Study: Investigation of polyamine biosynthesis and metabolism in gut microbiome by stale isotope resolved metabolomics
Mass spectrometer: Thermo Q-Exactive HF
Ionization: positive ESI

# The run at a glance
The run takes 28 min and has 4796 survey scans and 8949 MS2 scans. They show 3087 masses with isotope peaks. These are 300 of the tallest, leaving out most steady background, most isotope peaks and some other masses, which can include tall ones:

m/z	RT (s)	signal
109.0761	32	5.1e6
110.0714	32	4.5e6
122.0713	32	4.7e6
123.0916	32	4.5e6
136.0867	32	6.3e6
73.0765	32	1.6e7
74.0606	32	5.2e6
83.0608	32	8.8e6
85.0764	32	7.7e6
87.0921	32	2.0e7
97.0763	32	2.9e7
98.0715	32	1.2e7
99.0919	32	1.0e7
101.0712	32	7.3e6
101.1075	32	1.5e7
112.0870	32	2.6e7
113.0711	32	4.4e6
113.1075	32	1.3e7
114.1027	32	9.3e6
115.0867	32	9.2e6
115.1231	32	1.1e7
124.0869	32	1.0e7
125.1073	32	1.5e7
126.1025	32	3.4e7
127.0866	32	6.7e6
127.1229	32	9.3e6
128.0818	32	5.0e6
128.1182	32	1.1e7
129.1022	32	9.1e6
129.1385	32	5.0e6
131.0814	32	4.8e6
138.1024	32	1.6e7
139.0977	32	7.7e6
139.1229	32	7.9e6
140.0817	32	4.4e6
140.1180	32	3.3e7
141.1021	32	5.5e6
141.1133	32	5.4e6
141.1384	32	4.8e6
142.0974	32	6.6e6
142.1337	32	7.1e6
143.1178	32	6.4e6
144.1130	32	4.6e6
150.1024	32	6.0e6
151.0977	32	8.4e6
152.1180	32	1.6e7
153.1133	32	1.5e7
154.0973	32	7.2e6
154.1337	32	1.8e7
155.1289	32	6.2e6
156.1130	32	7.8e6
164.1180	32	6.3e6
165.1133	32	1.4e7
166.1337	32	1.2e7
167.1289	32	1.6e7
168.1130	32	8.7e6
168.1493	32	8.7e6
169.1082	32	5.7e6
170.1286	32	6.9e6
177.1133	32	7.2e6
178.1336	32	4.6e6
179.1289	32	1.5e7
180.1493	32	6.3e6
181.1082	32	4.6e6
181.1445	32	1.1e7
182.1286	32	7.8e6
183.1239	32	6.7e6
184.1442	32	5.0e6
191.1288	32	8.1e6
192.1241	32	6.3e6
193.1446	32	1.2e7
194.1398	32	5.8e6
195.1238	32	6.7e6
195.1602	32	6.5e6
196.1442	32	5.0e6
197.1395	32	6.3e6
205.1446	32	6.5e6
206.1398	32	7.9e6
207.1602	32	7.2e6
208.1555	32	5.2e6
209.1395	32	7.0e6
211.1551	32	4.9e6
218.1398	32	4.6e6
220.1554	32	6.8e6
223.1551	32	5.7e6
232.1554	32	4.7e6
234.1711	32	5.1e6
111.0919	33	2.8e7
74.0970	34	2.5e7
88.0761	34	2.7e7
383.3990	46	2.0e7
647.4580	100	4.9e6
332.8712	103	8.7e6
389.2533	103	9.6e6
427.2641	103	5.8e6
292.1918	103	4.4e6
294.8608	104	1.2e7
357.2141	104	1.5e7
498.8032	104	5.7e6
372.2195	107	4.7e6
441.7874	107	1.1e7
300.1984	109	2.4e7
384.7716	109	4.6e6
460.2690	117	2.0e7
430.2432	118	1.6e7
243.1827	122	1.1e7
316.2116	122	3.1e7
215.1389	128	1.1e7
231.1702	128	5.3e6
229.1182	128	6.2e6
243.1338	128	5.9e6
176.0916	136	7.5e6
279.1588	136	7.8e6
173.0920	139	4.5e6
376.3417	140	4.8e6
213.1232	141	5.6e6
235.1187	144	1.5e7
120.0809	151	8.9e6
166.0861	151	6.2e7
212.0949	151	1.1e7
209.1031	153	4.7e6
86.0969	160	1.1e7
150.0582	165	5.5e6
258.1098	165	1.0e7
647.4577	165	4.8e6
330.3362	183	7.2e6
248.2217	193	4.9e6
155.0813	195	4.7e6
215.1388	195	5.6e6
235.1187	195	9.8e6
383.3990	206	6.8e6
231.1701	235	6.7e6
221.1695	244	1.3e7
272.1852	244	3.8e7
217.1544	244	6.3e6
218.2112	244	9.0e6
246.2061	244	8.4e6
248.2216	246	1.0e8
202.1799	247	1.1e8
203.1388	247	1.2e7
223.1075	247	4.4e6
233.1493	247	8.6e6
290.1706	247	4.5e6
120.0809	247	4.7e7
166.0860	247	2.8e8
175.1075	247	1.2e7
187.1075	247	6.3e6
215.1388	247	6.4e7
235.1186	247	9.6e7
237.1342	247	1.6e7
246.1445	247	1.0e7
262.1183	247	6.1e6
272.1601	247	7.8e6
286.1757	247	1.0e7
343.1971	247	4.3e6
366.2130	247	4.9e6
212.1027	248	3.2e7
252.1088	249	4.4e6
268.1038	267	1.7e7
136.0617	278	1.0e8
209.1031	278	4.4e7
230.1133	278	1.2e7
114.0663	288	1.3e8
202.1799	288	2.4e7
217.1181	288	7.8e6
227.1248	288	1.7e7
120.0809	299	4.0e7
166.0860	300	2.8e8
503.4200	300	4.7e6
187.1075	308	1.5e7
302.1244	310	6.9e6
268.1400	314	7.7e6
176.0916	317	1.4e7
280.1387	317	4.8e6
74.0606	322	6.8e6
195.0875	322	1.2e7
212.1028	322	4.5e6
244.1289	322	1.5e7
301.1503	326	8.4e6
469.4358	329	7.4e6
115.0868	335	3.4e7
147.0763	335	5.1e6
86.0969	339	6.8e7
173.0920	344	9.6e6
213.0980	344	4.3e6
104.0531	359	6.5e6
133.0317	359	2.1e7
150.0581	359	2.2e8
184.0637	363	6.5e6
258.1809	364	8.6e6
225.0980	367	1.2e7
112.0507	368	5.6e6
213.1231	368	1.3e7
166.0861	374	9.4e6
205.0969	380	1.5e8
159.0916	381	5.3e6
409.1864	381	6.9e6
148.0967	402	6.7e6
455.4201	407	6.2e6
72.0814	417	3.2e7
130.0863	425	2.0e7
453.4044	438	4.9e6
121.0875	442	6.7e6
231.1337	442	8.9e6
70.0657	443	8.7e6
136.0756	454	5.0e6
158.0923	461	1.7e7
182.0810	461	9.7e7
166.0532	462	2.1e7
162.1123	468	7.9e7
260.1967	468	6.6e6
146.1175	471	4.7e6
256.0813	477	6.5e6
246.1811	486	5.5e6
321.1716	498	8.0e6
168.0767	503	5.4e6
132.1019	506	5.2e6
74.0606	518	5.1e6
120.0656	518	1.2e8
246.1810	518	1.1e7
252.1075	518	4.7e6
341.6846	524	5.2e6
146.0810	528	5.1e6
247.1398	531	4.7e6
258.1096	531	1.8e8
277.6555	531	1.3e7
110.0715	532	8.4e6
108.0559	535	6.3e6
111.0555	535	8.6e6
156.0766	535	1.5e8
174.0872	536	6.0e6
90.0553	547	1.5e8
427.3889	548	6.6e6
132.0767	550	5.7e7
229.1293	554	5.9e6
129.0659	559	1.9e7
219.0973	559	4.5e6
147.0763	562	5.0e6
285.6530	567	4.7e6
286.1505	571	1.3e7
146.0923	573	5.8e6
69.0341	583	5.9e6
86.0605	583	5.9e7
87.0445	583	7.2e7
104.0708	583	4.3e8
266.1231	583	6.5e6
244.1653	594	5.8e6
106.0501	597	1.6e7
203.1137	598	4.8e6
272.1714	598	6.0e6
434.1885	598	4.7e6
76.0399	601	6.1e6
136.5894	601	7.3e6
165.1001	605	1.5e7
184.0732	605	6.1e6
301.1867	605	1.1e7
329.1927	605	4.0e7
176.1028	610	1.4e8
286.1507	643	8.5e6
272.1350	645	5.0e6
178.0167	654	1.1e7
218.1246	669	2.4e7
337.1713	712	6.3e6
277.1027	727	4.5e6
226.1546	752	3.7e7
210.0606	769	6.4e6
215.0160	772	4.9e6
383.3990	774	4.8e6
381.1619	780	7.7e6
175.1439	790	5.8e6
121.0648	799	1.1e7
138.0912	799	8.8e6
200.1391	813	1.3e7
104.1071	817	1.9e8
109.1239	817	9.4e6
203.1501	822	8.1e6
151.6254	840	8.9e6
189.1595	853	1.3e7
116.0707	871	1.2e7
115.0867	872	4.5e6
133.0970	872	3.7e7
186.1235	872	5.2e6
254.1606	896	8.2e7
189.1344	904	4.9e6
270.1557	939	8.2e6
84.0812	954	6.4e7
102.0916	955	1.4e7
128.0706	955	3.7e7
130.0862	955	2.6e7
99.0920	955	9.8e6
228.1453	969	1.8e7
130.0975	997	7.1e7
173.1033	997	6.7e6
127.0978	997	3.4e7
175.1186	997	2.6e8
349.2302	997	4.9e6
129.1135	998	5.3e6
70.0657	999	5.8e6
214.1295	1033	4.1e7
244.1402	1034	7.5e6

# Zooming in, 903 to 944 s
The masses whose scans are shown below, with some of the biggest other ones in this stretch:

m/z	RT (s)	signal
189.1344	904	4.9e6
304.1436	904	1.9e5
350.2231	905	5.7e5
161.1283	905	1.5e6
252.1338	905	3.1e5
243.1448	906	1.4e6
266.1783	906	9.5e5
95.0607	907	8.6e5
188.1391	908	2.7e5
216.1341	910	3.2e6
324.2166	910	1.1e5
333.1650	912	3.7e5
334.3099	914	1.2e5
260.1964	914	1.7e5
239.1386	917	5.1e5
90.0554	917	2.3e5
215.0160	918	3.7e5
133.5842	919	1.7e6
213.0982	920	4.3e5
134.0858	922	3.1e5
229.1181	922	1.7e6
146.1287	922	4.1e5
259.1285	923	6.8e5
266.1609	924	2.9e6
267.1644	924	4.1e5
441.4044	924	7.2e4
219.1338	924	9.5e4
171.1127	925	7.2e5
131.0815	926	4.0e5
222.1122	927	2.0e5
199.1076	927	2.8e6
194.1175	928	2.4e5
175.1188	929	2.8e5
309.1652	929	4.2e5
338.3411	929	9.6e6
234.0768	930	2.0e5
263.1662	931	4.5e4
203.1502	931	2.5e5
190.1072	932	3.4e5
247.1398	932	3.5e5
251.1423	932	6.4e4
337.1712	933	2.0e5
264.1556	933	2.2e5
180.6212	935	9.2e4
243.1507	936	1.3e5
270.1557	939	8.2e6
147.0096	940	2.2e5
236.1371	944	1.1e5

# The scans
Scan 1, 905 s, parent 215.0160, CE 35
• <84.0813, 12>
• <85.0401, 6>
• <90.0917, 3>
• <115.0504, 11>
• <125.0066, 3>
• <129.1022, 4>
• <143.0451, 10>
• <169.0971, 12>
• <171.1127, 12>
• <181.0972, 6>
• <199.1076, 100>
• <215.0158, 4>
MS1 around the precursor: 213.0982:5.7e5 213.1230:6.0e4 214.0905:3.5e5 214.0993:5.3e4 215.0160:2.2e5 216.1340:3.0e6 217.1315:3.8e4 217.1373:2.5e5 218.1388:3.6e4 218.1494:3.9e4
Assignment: No formula scored well. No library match.

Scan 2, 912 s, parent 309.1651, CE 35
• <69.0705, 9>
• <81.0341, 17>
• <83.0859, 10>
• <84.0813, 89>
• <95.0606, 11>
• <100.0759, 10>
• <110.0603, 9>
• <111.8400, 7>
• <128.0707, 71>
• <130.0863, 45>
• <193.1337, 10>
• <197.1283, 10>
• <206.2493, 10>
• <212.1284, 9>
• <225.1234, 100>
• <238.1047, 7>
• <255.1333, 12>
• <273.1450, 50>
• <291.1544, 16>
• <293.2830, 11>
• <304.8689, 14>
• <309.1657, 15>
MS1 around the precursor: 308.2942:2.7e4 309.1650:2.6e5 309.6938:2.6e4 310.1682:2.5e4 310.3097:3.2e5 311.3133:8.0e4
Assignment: C12H24N2O7, [M+H]+: fructosyl-lysine or an isomer (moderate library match). C(O)(C(=O)CNCCCCC(N)C(=O)O)C(O)C(O)CO.
Annotated peaks:
81.0341 C5H5O+
84.0813 C5H10N+
110.0603 C6H8NO+
128.0707 C6H10NO2+ loss of C6H15NO5
130.0863 C6H12NO2+ loss of C6H13NO5
193.1337 C11H17N2O+
212.1284 C11H18NO3+
225.1234 C11H17N2O3+
273.1450 C12H21N2O5+ loss of 2 H2O
309.1657 precursor

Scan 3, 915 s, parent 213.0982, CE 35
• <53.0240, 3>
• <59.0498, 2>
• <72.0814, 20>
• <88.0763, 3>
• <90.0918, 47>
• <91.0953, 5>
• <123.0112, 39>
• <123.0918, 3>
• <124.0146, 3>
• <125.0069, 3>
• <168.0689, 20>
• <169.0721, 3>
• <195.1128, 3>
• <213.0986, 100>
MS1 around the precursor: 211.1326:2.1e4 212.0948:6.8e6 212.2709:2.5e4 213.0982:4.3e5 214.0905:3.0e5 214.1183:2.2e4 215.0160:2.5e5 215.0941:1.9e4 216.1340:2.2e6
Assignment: Ion formula C7H18NO4S+; adduct and structure open. The selected precursor is its M+1 isotope peak.

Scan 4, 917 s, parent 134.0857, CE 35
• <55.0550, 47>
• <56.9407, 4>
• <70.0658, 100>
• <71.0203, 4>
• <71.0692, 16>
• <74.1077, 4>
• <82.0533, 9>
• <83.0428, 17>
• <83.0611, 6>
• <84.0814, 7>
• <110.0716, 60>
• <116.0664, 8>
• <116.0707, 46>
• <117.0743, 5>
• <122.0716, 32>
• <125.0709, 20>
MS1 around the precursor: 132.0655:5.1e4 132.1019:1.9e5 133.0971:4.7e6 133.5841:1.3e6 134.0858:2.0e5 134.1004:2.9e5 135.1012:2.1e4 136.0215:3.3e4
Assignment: No formula scored well. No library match. The spectrum may be mixed.

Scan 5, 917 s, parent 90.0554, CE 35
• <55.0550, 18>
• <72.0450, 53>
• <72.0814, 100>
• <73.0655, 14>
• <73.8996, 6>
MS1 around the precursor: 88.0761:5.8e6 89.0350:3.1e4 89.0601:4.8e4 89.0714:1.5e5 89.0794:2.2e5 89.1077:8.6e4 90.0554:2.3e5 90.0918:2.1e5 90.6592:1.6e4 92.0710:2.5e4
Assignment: Likely formula C3H7NO2 ([M+H]+, ion C3H8NO2+).

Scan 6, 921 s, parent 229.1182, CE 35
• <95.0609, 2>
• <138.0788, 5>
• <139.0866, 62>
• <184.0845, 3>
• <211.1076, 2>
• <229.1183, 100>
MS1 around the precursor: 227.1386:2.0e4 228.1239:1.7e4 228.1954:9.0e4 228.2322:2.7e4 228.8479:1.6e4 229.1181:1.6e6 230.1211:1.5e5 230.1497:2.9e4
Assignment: Ion formula C10H17N2O4+; adduct and structure open.
Annotated peaks:
139.0866 C7H11N2O+ loss of C3H6O3
229.1183 precursor

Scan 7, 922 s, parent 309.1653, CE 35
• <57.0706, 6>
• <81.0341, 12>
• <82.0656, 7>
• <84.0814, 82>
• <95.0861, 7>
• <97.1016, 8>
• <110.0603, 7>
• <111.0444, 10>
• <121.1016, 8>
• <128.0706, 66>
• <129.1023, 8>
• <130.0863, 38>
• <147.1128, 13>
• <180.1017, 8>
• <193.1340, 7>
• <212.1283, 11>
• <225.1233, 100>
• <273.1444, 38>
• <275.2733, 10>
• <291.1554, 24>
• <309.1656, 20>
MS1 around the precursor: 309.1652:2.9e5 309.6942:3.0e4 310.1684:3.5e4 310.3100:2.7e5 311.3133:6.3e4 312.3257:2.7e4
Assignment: Level 3: C12H24N2O7 | [M+H]+ | fructosyl-lysine or isomer | NC(CCCCNCC(=O)C(O)C(O)C(O)CO)C(=O)O.
Annotated peaks:
81.0341 C5H5O+
82.0656 C5H8N+
84.0814 C5H10N+
110.0603 C6H8NO+
111.0444 C6H7O2+
128.0706 C6H10NO2+ loss of C6H15NO5
130.0863 C6H12NO2+ loss of C6H13NO5
147.1128 C6H15N2O2+ loss of C6H10O5
180.1017 C10H14NO2+
193.1340 C11H17N2O+
212.1283 C11H18NO3+
225.1233 C11H17N2O3+
273.1444 C12H21N2O5+ loss of 2 H2O
291.1554 C12H23N2O6+ loss of H2O
309.1656 precursor

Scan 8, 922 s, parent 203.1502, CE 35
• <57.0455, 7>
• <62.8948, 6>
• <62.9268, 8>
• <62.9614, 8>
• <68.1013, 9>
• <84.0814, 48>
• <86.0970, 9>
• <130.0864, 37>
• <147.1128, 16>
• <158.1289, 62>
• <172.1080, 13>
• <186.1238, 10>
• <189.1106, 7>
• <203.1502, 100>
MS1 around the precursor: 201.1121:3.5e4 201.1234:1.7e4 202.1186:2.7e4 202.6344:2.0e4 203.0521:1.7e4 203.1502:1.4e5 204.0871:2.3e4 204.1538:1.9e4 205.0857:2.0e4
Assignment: Ion formula C8H19N4O2+; adduct and structure open.
Annotated peaks:
57.0455 C2H5N2+ loss of C6H14N2O2
84.0814 C5H10N+ loss of C3H9N3O2
86.0970 C5H12N+ loss of C3H7N3O2
130.0864 C6H12NO2+ loss of C2H7N3
147.1128 C6H15N2O2+ loss of C2H4N2
158.1289 C7H16N3O+ loss of CH3NO
172.1080 C7H14N3O2+ loss of CH5N
186.1238 C8H16N3O2+ loss of NH3
203.1502 precursor

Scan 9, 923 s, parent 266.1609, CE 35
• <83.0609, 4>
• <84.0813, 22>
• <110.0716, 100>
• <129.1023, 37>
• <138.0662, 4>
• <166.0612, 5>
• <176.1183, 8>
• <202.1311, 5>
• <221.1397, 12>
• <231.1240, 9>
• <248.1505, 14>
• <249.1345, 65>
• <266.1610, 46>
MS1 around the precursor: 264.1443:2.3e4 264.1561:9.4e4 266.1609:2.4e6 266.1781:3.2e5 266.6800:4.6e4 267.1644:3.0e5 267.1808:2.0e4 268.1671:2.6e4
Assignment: Likely formula C12H19N5O2 ([M+H]+, ion C12H20N5O2+). Class: Carboxylic acids and derivatives.
Annotated peaks:
84.0813 C5H10N+ loss of C7H10N4O2
110.0716 C5H8N3+ loss of C7H12N2O2
129.1023 C6H13N2O+ loss of C6H7N3O
138.0662 C6H8N3O+ loss of C6H12N2O
166.0612 C7H8N3O2+ loss of C5H12N2
176.1183 C10H14N3+ loss of C2H6N2O2
202.1311 C7H16N5O2+ loss of C5H4
231.1240 C12H15N4O+ loss of H2O + NH3
248.1505 C12H18N5O+ loss of H2O
249.1345 C12H17N4O2+ loss of NH3
266.1610 precursor
Candidates for C12H19N5O2 [M+H]+, with the chance of each:
0.15 NCCCCC1NC(=O)C(Cc2cnc[nH]2)NC1=O (in silico)
0.85 not listed

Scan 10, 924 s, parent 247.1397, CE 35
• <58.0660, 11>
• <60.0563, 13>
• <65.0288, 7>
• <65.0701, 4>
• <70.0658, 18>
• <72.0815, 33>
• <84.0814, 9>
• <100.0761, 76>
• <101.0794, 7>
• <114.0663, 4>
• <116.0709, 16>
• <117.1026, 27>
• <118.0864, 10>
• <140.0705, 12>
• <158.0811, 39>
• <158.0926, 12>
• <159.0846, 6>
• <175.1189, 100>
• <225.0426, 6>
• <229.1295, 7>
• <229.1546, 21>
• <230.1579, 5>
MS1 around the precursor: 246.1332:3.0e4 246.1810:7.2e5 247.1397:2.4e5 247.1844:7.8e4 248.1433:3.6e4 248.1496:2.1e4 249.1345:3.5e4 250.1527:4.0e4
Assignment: Likely formula C9H18N4O4 ([M+H]+, ion C9H19N4O4+).
Annotated peaks:
58.0660 C3H8N+ loss of C6H11N3O4
70.0658 C4H8N+ loss of C5H11N3O4
72.0815 C4H10N+ loss of C5H9N3O4
84.0814 C5H10N+ loss of C4H9N3O4
100.0761 C5H10NO+ loss of C4H9N3O3
114.0663 C4H8N3O+ loss of C5H11NO3
116.0709 C5H10NO2+ loss of C4H9N3O2
117.1026 C5H13N2O+ loss of C4H6N2O3
118.0864 C5H12NO2+ loss of C4H7N3O2
140.0705 C7H10NO2+ loss of C2H9N3O2
158.0811 C7H12NO3+ loss of C2H7N3O
158.0926 C6H12N3O2+ loss of C3H7NO2
175.1189 C6H15N4O2+ loss of C3H4O2
229.1295 C9H17N4O3+ loss of H2O

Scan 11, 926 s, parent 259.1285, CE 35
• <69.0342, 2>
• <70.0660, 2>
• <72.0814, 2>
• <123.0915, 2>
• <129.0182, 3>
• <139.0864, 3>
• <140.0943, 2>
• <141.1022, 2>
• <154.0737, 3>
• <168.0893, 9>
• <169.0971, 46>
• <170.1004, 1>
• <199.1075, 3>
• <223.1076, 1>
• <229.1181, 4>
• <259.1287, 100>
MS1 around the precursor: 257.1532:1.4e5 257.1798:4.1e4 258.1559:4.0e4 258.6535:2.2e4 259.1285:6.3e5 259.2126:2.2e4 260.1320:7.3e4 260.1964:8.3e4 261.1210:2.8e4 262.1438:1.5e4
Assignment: Ion formula C11H19N2O5+; adduct and structure open.
Annotated peaks:
123.0915 C7H11N2+ loss of C4H8O5
129.0182 C5H5O4+ loss of C6H14N2O
139.0864 C7H11N2O+ loss of C4H8O4
141.1022 C7H13N2O+ loss of C4H6O4
168.0893 C8H12N2O2+•
169.0971 C8H13N2O2+ loss of C3H6O3
199.1075 C9H15N2O3+ loss of C2H4O2
229.1181 C10H17N2O4+ loss of CH2O
259.1287 precursor

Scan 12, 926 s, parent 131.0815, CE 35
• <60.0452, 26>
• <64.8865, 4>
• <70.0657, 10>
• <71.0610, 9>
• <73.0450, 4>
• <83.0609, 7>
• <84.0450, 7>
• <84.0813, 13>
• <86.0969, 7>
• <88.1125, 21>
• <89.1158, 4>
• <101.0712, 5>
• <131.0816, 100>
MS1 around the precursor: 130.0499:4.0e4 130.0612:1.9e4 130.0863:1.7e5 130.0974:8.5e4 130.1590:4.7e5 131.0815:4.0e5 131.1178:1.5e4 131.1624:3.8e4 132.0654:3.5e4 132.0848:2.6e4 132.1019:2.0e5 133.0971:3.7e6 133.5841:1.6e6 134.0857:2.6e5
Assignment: Ion formula C5H11N2O2+; adduct and structure open.
Annotated peaks:
60.0452 C2H6NO+ loss of C3H5NO
70.0657 C4H8N+ loss of CH3NO2
71.0610 C3H7N2+ loss of C2H4O2
83.0609 C4H7N2+ loss of CH4O2
84.0450 C4H6NO+ loss of CH5NO
101.0712 C4H9N2O+ loss of CH2O
131.0816 precursor

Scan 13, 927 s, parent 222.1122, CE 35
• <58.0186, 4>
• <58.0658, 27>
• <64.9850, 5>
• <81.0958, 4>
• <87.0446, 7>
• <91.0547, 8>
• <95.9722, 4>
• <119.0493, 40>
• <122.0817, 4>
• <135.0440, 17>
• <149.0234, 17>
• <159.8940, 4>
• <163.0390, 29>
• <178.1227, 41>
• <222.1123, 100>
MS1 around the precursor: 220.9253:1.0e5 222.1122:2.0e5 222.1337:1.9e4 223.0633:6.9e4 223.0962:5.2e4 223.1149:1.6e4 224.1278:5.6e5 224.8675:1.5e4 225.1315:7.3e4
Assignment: Ion formula C12H16NO3+; adduct and structure open.
Annotated peaks:
58.0658 C3H8N+ loss of C9H8O3
87.0446 C4H7O2+ loss of C8H9NO
91.0547 C7H7+ loss of C5H9NO3
119.0493 C8H7O+ loss of C4H9NO2
122.0817 C4H12NO3+ loss of C8H4
135.0440 C8H7O2+ loss of C4H9NO
149.0234 C8H5O3+ loss of C4H11N
163.0390 C9H7O3+ loss of C3H9N
178.1227 C11H16NO+ loss of CO2
222.1123 precursor
Candidates for C12H16NO3 [M]+, with the chance of each:
0.09 C[N+](C)(C)CC(=O)c1ccc(C(=O)O)cc1 (in silico)
0.07 C[N+](C)(C)C(C(=O)O)C(=O)c1ccccc1 (in silico)
0.84 not listed

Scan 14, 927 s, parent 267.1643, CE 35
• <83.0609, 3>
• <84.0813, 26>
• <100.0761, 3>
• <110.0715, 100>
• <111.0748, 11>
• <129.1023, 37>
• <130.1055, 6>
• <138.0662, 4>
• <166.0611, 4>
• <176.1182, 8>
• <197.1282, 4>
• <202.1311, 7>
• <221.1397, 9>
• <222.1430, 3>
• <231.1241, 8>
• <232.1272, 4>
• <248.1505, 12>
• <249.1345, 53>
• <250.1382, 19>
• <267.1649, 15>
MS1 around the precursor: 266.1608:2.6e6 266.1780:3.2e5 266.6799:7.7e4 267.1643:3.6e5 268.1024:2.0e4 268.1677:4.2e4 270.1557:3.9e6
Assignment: Likely formula C12H19N5O2 ([M+H]+, ion C12H20N5O2+). The selected precursor is its M+1 isotope peak.

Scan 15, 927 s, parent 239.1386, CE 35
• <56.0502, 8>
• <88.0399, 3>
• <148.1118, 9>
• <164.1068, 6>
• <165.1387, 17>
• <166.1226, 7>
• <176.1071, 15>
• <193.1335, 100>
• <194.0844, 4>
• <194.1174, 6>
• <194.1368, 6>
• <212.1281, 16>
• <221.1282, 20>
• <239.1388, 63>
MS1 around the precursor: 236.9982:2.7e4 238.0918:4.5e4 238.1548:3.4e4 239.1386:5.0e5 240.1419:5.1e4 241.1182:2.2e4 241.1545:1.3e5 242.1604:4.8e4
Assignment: Ion formula C12H19N2O3+; adduct and structure open.
Annotated peaks:
56.0502 C3H6N+ loss of C9H13NO3
148.1118 C10H14N+ loss of C2H5NO3
164.1068 C10H14NO+ loss of C2H5NO2
165.1387 C10H17N2+ loss of C2H2O3
166.1226 C10H16NO+ loss of C2H3NO2
176.1071 C11H14NO+ loss of CH5NO2
193.1335 C11H17N2O+ loss of CH2O2
194.1174 C11H16NO2+ loss of CH3NO
212.1281 C11H18NO3+ loss of HCN
221.1282 C12H17N2O2+ loss of H2O
239.1388 precursor
Candidates for C12H18N2O3 [M+H]+, with the chance of each:
0.04 O=C(O)C1C2CNCC(C2)C2CCCC(=O)N21
0.04 2-amino-6-(2-formyl-5-methylpyrrol-1-yl)hexanoic acid, Cc1ccc(C=O)n1CCCCC(N)C(=O)O (in silico)
0.03 O=C(O)C1CC2(CN1)CC1(CCCC1)NC2=O
0.89 not listed

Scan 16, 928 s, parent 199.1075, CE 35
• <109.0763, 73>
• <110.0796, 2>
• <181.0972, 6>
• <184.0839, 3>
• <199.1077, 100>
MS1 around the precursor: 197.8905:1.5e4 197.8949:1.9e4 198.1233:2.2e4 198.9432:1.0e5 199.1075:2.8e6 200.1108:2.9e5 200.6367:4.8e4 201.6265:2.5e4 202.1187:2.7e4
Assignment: Ion formula C9H15N2O3+; adduct and structure open.
Annotated peaks:
109.0763 C6H9N2+ loss of C3H6O3
181.0972 C9H13N2O2+ loss of H2O
199.1077 precursor

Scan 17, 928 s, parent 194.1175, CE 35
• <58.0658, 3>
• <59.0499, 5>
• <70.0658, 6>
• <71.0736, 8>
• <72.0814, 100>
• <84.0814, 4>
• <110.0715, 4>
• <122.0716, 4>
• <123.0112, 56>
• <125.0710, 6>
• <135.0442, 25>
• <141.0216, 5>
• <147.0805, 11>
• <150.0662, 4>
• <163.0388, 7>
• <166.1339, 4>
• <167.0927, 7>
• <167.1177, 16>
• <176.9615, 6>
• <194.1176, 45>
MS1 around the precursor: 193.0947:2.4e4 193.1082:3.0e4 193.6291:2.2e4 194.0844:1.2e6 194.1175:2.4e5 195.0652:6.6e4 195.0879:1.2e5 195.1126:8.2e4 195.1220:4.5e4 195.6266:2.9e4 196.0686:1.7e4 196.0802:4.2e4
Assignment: Ion formula C11H16NO2+; adduct and structure open.
Annotated peaks:
59.0499 C3H7O+ loss of C8H9NO
70.0658 C4H8N+ loss of C7H8O2
72.0814 C4H10N+ loss of C7H6O2
135.0442 C8H7O2+ loss of C3H9N
147.0805 C10H11O+ loss of CH5NO
194.1176 precursor
Candidates for C11H15NO2 [M+H]+, with the chance of each:
0.27 3,4-Methylenedioxy-N-methylamphetamine (MDMA), CNC(C)Cc1ccc2c(c1)OCO2
0.06 1,3-Benzodioxolylbutanamine, CCC(N)Cc1ccc2c(c1)OCO2
0.67 not listed

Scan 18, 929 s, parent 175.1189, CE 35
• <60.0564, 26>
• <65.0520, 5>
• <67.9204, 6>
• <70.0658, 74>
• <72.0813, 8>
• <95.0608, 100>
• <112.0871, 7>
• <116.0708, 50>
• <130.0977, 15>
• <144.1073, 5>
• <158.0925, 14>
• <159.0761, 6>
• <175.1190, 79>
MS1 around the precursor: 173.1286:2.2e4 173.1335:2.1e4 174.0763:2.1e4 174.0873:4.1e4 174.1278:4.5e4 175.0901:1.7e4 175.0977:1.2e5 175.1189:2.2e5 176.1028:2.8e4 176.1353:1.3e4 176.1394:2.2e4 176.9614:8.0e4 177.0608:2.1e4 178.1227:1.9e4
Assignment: Ion formula C6H15N4O2+; adduct and structure open. Class: Carboxylic acids and derivatives.
Annotated peaks:
70.0658 C4H8N+ loss of C2H7N3O2
72.0813 C4H10N+ loss of C2H5N3O2
95.0608 C5H7N2+
112.0871 C5H10N3+ loss of CH5NO2
116.0708 C5H10NO2+ loss of CH5N3
130.0977 C5H12N3O+ loss of CH3NO
158.0925 C6H12N3O2+ loss of NH3
175.1190 precursor

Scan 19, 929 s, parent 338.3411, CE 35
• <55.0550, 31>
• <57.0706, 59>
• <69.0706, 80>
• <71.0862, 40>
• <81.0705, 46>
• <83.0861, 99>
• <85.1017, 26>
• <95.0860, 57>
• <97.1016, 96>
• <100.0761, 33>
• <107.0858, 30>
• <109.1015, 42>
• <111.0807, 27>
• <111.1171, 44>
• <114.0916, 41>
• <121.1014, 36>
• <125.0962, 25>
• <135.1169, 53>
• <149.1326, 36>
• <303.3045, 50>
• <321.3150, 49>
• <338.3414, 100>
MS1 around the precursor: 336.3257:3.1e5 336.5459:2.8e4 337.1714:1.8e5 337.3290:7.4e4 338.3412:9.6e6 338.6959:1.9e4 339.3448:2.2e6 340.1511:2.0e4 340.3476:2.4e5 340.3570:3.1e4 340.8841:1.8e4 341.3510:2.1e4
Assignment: Ion formula C22H44NO+; adduct and structure open. Class: Fatty Acyls.
Annotated peaks:
55.0550 C4H7+
57.0706 C4H9+
69.0706 C5H9+
71.0862 C5H11+
81.0705 C6H9+
83.0861 C6H11+
85.1017 C6H13+
95.0860 C7H11+
97.1016 C7H13+
100.0761 C5H10NO+
107.0858 C8H11+
109.1015 C8H13+
111.0807 C7H11O+
111.1171 C8H15+
114.0916 C6H12NO+
121.1014 C9H13+
125.0962 C8H13O+
135.1169 C10H15+
149.1326 C11H17+
303.3045 C22H39+ loss of H2O + NH3
321.3150 C22H41O+ loss of NH3
338.3414 precursor

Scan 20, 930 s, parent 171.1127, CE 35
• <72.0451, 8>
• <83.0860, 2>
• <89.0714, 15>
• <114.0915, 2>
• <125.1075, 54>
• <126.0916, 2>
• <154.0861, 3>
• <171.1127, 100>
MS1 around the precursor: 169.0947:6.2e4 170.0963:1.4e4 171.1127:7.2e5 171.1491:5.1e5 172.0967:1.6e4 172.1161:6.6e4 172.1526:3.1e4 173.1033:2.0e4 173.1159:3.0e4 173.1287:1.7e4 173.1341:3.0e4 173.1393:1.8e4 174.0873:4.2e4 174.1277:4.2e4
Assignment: Ion formula C8H15N2O2+; adduct and structure open.
Annotated peaks:
72.0451 C3H6NO+ loss of C5H9NO
83.0860 C6H11+ loss of C2H4N2O2
89.0714 C3H9N2O+ loss of C5H6O
125.1075 C7H13N2+ loss of CH2O2
154.0861 C8H12NO2+ loss of NH3
171.1127 precursor

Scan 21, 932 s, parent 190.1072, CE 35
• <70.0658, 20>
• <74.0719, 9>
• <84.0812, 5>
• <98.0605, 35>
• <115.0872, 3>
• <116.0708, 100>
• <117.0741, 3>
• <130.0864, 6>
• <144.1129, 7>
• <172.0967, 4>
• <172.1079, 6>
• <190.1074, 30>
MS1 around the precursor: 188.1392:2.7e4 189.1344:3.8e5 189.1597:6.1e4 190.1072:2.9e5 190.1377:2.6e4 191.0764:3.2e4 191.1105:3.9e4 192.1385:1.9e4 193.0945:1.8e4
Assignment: Ion formula C8H16NO4+; adduct and structure open. Class: Carboxylic acids and derivatives.
Annotated peaks:
70.0658 C4H8N+ loss of C4H8O4
84.0812 C5H10N+ loss of C3H6O4
98.0605 C5H8NO+ loss of C3H8O3
116.0708 C5H10NO2+ loss of C3H6O2
130.0864 C6H12NO2+ loss of C2H4O2
172.0967 C8H14NO3+ loss of H2O
190.1074 precursor

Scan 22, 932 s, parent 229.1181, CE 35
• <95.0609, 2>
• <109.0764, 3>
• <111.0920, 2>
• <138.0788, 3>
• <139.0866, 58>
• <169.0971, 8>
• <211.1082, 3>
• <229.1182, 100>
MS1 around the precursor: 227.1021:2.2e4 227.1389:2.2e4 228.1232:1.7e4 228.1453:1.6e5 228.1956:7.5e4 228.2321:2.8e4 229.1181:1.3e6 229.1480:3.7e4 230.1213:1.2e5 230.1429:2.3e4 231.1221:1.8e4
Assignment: Ion formula C10H17N2O4+; adduct and structure open.
Annotated peaks:
95.0609 C5H7N2+ loss of C5H10O4
109.0764 C6H9N2+ loss of C4H8O4
139.0866 C7H11N2O+ loss of C3H6O3
169.0971 C8H13N2O2+ loss of C2H4O2
211.1082 C10H15N2O3+ loss of H2O
229.1182 precursor

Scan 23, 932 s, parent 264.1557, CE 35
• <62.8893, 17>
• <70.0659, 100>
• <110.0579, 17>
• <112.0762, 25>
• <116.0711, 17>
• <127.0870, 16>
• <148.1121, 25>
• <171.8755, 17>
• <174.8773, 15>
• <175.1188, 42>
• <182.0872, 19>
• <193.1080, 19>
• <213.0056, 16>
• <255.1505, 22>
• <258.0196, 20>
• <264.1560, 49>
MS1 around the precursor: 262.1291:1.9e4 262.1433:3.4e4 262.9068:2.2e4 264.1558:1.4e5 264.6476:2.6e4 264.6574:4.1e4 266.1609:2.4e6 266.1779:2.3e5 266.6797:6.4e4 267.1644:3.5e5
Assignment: Fragments with one fitting formula: 127.0870 C6H11N2O+, 116.0711 C5H10NO2+, 112.0762 C6H10NO+, 70.0659 C4H8N+. Commonly read as 70.0659 (proline immonium), though other structures fit. No formula scored well. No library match.

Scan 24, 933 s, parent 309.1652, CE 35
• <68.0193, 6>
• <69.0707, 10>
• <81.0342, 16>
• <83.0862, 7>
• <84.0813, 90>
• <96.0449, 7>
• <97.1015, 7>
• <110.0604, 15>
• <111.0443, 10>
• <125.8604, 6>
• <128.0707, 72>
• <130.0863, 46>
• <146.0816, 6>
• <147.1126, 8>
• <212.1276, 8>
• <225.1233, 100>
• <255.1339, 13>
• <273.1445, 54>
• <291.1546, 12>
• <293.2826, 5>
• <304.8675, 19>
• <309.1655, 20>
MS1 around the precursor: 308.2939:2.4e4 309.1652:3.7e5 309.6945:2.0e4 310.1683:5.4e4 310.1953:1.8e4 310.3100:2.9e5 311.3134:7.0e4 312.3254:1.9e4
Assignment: C12H24N2O7, [M+H]+: fructosyl-lysine or an isomer (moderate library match). OC(C(=O)CNCCCCC(N)C(=O)O)C(O)C(O)CO.
Annotated peaks:
81.0342 C5H5O+
84.0813 C5H10N+
96.0449 C5H6NO+
110.0604 C6H8NO+
111.0443 C6H7O2+
128.0707 C6H10NO2+ loss of C6H15NO5
130.0863 C6H12NO2+ loss of C6H13NO5
146.0816 C6H12NO3+ loss of C6H13NO4
147.1126 C6H15N2O2+ loss of C6H10O5
225.1233 C11H17N2O3+
255.1339 C12H19N2O4+ loss of 3 H2O
273.1445 C12H21N2O5+ loss of 2 H2O
309.1655 precursor

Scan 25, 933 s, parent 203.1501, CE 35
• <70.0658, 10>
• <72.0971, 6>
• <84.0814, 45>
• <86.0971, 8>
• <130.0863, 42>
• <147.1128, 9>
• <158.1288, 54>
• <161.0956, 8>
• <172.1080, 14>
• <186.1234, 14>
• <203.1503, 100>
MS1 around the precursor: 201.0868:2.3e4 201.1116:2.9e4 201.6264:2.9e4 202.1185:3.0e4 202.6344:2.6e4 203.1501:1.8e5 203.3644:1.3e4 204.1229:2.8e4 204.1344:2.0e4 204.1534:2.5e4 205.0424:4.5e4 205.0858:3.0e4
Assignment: Likely formula C8H18N4O2 ([M+H]+, ion C8H19N4O2+).
Annotated peaks:
70.0658 C4H8N+ loss of C4H11N3O2
84.0814 C5H10N+ loss of C3H9N3O2
86.0971 C5H12N+ loss of C3H7N3O2
130.0863 C6H12NO2+ loss of C2H7N3
147.1128 C6H15N2O2+ loss of C2H4N2
158.1288 C7H16N3O+ loss of CH3NO
172.1080 C7H14N3O2+ loss of CH5N
186.1234 C8H16N3O2+ loss of NH3
203.1503 precursor

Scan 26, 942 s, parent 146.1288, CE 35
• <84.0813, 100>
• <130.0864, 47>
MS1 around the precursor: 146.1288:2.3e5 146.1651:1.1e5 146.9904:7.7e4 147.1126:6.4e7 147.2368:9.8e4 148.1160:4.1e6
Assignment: Best ion formula, uncertain: C6H16N3O+. Class: Carboxylic acids and derivatives. The spectrum may be mixed.
Annotated peaks:
84.0813 C5H10N+ loss of CH6N2O
Candidates for C6H15N3O [M+H]+, with the chance of each:
0.27 Lysinamide, NCCCCC(N)C(N)=O
0.05 5-amino-2-(methylamino)pentanamide, CNC(CCCN)C(N)=O
0.68 not listed

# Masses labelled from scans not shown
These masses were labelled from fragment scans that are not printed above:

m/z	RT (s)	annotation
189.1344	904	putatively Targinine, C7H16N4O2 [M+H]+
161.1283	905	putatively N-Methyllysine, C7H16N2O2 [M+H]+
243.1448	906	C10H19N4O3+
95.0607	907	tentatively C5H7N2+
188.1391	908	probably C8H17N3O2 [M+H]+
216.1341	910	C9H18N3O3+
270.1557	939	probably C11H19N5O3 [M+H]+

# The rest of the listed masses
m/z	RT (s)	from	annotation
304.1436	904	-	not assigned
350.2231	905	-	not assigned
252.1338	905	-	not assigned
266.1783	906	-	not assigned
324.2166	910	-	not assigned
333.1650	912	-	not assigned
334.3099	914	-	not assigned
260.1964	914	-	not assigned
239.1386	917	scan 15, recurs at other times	C12H19N2O3+ (perhaps background, or a peak's tail)
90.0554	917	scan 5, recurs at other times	probably C3H7NO2 [M+H]+ (perhaps background, or a peak's tail)
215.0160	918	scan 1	not assigned
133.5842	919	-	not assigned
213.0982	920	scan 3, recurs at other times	perhaps an isotope peak of C7H18NO4S+ (perhaps background, or a peak's tail)
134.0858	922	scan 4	not assigned
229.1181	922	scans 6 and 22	C10H17N2O4+
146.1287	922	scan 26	tentatively C6H16N3O+ (the spectrum may be mixed)
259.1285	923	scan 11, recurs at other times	C11H19N2O5+ (perhaps background, or a peak's tail)
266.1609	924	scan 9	probably C12H19N5O2 [M+H]+
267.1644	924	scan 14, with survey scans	probably an isotope peak of 266.1609
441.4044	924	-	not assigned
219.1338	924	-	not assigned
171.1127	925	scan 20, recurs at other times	C8H15N2O2+ (perhaps background, or a peak's tail)
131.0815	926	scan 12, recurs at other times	C5H11N2O2+ (perhaps background, or a peak's tail)
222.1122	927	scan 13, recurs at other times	C12H16NO3+ (perhaps background, or a peak's tail)
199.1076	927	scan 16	C9H15N2O3+
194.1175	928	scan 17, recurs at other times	C11H16NO2+ (perhaps background, or a peak's tail)
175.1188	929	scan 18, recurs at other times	C6H15N4O2+ (perhaps background, or a peak's tail)
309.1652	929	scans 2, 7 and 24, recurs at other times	tentatively fructosyl-lysine or an isomer, C12H24N2O7 [M+H]+ (perhaps background, or a peak's tail)
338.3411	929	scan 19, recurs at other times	C22H44NO+ (perhaps background, or a peak's tail)
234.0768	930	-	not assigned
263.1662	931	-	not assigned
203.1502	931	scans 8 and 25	probably C8H18N4O2 [M+H]+
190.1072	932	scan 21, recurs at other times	C8H16NO4+ (perhaps background, or a peak's tail)
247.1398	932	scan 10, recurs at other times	probably C9H18N4O4 [M+H]+ (perhaps background, or a peak's tail)
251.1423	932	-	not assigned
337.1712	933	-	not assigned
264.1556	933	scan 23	not assigned
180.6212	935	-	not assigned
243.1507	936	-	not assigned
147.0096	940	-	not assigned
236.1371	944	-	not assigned